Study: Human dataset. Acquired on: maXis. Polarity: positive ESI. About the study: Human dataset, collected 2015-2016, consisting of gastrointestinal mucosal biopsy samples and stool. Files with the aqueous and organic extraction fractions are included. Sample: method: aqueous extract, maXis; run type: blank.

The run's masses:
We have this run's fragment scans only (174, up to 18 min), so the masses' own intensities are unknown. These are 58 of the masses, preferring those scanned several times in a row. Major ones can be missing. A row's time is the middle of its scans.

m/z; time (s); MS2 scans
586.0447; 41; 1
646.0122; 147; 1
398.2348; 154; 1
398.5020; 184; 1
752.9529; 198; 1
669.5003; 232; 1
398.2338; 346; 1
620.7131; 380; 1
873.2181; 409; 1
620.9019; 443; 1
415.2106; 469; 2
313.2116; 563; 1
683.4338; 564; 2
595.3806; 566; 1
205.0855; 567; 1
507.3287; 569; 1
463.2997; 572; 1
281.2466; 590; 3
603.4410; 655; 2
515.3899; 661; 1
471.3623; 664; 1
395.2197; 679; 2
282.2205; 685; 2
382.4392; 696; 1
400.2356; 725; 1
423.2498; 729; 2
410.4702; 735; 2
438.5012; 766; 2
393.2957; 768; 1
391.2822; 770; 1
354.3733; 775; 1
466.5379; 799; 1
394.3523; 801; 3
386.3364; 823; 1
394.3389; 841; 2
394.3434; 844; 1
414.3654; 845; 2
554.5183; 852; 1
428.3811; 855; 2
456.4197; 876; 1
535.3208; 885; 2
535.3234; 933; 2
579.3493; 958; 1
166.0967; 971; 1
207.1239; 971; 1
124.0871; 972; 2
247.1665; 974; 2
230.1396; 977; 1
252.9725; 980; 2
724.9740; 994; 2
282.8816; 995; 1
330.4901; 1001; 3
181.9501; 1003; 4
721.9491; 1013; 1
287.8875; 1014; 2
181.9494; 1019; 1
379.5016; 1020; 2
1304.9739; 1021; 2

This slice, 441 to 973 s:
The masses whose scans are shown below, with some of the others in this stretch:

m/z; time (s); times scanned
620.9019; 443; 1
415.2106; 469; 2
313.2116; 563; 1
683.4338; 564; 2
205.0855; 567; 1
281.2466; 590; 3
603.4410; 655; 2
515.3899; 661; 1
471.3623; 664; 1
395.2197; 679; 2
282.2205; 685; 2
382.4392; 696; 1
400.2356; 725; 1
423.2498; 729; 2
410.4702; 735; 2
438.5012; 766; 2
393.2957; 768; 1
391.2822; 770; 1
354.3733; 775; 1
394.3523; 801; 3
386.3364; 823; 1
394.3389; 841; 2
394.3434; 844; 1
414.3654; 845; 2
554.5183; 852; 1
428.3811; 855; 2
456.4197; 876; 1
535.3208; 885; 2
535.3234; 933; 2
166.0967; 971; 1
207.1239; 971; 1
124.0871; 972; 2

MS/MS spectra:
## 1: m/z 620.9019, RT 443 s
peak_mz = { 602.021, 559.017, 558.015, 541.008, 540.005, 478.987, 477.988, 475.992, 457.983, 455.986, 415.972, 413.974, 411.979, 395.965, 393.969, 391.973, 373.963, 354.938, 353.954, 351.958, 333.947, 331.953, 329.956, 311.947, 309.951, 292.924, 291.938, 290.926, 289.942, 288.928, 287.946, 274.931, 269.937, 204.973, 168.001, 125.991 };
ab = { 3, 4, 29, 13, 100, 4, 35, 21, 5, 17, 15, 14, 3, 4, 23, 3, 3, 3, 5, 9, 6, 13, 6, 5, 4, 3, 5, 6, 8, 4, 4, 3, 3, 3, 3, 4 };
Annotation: Reads as inorganic or metal-containing ion. (p = 0.80)

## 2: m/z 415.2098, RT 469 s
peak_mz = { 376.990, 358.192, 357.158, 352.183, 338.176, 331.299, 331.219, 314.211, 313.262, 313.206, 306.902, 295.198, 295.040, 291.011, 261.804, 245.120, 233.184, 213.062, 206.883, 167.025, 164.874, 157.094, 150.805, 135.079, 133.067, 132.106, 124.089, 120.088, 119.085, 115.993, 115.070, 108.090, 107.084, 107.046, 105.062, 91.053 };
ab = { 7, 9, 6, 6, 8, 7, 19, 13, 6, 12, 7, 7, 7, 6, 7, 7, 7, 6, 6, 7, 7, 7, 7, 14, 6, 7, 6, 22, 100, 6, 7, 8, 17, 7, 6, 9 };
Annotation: Best ion formula, uncertain: C24H31O6+. (p = 0.84).
Assigned peaks: 91.053 = C7H7+; 107.084 = C8H11+; 119.085 = C9H11+; 135.079 = C9H11O+

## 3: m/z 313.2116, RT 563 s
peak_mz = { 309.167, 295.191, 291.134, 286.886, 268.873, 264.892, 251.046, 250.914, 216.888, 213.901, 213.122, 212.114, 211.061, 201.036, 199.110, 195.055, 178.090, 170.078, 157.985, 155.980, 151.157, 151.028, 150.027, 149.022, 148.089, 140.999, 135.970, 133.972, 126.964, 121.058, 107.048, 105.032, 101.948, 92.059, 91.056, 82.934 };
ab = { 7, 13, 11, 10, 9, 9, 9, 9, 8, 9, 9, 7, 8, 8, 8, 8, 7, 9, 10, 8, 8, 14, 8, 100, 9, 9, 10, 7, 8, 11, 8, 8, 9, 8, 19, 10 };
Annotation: Best ion formula, uncertain: C16H29N2O4+. (p = 0.58).
Assigned peaks: 107.048 = C7H7O+; 149.022 = C8H5O3+; 199.110 = C14H15O+; 213.122 = C10H17N2O3+ (loss of C6H12O)

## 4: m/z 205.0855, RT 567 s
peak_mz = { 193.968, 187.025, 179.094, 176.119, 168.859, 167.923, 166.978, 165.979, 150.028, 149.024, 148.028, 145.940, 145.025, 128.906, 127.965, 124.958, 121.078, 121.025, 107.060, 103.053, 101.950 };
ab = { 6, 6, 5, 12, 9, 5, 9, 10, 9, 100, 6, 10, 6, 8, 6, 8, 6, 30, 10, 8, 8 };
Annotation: Best ion formula, uncertain: C12H13O3+. (p = 0.88).
Assigned peaks: 103.053 = C8H7+ (loss of C4H6O3); 149.024 = C8H5O3+ (loss of C4H8)

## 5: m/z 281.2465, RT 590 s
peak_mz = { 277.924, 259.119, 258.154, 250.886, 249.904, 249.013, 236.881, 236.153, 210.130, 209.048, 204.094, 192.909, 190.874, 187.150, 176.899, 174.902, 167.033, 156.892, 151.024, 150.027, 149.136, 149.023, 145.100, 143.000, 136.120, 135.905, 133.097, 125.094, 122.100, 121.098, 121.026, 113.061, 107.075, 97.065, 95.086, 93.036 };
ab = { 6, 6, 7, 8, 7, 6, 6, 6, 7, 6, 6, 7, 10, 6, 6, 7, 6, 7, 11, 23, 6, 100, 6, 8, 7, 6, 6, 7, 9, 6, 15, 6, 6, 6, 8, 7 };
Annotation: Best ion formula, uncertain: C18H33O2+. This scan alone may not settle the call. Much of the strong signal is not assigned to this ion.

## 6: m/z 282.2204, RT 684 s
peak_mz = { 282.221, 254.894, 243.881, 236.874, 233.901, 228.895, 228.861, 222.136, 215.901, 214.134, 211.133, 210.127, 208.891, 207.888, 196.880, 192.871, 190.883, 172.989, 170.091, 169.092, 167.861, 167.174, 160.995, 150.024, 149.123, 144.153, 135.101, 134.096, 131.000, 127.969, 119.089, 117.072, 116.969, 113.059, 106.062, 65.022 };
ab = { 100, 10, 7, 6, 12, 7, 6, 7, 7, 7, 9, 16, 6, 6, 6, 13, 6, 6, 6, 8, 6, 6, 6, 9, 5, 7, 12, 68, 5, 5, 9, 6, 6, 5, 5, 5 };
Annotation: Ion C20H28N+, likely [M+H]+ of C20H27N; structure open.

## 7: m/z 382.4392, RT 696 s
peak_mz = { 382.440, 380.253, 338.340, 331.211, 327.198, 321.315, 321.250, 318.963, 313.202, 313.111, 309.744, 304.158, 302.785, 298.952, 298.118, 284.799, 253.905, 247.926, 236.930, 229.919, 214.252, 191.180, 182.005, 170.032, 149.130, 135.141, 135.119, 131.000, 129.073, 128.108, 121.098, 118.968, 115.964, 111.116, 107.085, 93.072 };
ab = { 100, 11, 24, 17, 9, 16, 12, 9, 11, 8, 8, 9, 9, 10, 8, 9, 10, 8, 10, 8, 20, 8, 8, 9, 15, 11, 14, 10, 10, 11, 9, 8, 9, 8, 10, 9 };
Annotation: Best ion formula, uncertain: C26H56N+. Much of the strong signal is not assigned to this ion.

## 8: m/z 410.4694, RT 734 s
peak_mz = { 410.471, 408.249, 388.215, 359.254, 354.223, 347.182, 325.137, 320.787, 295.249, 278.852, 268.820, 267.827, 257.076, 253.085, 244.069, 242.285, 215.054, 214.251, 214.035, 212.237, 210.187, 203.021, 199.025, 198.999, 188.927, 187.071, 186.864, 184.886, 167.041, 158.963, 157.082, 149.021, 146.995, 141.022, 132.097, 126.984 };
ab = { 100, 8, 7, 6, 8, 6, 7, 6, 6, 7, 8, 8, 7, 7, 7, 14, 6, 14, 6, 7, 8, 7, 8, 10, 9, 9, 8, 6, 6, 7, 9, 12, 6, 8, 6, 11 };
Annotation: Best ion formula, uncertain: C28H60N+. This scan alone may not settle the call.

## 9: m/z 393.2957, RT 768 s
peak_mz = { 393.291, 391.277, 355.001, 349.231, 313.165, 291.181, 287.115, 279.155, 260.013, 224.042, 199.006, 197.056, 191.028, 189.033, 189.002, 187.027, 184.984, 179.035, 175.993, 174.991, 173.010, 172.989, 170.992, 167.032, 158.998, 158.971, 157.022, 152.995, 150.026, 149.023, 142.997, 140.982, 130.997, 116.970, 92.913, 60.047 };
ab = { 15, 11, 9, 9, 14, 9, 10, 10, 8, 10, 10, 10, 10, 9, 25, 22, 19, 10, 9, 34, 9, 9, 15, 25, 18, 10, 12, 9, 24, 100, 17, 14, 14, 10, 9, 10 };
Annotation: Best ion formula, uncertain: C22H42NaO4+. This scan alone may not settle the call. Much of the strong signal is not assigned to this ion.

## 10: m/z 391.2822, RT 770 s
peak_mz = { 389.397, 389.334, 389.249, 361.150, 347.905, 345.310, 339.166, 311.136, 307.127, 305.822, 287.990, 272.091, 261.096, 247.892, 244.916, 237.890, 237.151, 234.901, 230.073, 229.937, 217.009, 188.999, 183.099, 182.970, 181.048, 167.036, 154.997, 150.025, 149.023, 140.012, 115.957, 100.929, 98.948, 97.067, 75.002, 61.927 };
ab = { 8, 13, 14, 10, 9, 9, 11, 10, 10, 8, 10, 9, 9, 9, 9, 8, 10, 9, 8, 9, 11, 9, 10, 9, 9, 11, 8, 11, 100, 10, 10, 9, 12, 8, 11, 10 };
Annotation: Best ion formula, uncertain: C24H39O4+. Much of the strong signal is not assigned to this ion.

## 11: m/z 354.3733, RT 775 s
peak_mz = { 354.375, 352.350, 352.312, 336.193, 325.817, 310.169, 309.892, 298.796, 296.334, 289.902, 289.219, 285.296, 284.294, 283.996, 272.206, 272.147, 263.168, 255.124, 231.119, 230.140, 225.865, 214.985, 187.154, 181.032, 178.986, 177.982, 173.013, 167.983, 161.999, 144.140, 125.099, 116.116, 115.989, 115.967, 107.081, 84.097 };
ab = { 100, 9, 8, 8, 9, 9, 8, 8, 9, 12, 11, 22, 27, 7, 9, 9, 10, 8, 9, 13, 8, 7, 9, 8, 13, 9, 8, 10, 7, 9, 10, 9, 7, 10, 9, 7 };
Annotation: The ion is C23H48NO+. This scan alone may not settle the call.

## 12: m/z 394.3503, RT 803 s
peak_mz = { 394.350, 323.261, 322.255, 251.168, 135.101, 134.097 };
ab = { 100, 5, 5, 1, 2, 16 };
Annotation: Formula candidates: C25H48NS+ 0.09. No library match.

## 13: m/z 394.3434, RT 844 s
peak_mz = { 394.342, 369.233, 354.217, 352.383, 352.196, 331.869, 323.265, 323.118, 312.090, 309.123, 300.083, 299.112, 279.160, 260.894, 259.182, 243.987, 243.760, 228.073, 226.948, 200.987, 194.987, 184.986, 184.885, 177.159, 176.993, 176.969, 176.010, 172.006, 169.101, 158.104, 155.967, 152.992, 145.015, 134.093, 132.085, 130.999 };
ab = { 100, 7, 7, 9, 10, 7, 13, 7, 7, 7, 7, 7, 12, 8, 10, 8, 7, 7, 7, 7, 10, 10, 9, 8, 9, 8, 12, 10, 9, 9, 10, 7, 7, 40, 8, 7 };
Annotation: Best ion formula, uncertain: C28H44N+. This spectrum alone may not be enough to confirm it.

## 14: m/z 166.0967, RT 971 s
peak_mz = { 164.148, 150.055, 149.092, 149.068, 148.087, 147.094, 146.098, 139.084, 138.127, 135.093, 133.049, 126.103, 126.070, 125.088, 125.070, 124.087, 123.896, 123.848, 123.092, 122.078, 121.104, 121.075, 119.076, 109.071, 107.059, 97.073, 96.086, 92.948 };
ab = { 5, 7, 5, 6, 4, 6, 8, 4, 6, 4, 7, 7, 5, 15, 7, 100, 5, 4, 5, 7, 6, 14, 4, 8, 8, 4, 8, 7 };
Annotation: Ion C8H12N3O+, likely [M+H]+ of C8H11N3O; structure open. (p = 0.82).
Ranked candidates for C8H11N3O [M+H]+: 0.05 CC(=O)Nc1nc(N)ccc1C (in silico); 0.04 CC(=O)Nc1ccc(C)c(N)n1 (in silico); 0.03 CC(=O)Nc1cc(C)cc(N)n1 (in silico); 0.88 something else
Assigned peaks: 107.059 = C6H7N2+ (loss of C2H5NO); 121.075 = C7H9N2+ (loss of CH3NO); 123.092 = C7H11N2+ (loss of HNCO); 124.087 = C6H10N3+ (loss of C2H2O); 125.070 = C6H9N2O+ (loss of C2H3N); 148.087 = C8H10N3+ (loss of H2O)

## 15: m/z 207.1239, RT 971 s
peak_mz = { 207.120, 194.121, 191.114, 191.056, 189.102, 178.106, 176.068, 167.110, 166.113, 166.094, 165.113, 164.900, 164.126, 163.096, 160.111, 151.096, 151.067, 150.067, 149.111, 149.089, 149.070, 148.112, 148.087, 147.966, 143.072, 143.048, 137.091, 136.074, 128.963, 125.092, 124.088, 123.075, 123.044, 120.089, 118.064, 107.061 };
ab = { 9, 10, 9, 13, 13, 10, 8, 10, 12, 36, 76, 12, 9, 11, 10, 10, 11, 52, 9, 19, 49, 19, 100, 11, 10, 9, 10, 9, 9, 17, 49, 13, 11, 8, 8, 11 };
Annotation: Best ion formula, uncertain: C10H15N4O+. This scan alone may not settle the call. (p = 0.78).
Assigned peaks: 107.061 = C6H7N2+ (loss of C4H8N2O); 118.064 = C8H8N+ (loss of C2H7N3O); 148.087 = C8H10N3+ (loss of C2H5NO); 149.070 = C8H9N2O+ (loss of C2H6N2); 150.067 = C7H8N3O+ (loss of C3H7N); 151.096 = C7H11N4+ (loss of C3H4O); 165.113 = C8H13N4+ (loss of C2H2O)

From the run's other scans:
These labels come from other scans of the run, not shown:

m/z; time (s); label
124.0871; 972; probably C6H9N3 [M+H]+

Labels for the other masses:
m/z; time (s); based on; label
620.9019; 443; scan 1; probably an inorganic or metal-containing ion
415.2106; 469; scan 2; tentatively C24H31O6+
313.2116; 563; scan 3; tentatively C16H29N2O4+
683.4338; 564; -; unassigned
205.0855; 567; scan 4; tentatively C12H13O3+
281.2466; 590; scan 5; tentatively C18H33O2+ (the spectrum may be mixed)
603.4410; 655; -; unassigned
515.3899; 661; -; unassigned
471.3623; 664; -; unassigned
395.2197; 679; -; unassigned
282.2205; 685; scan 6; probably C20H27N [M+H]+
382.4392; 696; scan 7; tentatively C26H56N+ (the spectrum may be mixed)
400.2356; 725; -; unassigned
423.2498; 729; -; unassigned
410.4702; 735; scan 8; tentatively C28H60N+
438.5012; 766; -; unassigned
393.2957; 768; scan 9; tentatively C22H42NaO4+ (the spectrum may be mixed)
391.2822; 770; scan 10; tentatively C24H39O4+ (the spectrum may be mixed)
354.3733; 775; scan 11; probably C23H48NO+
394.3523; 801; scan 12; unassigned
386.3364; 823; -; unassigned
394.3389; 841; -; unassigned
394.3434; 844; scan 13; tentatively C28H44N+
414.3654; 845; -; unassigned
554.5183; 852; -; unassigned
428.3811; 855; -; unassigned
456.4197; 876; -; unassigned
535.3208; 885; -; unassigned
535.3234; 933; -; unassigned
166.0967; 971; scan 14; probably C8H11N3O [M+H]+
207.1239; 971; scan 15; tentatively C10H15N4O+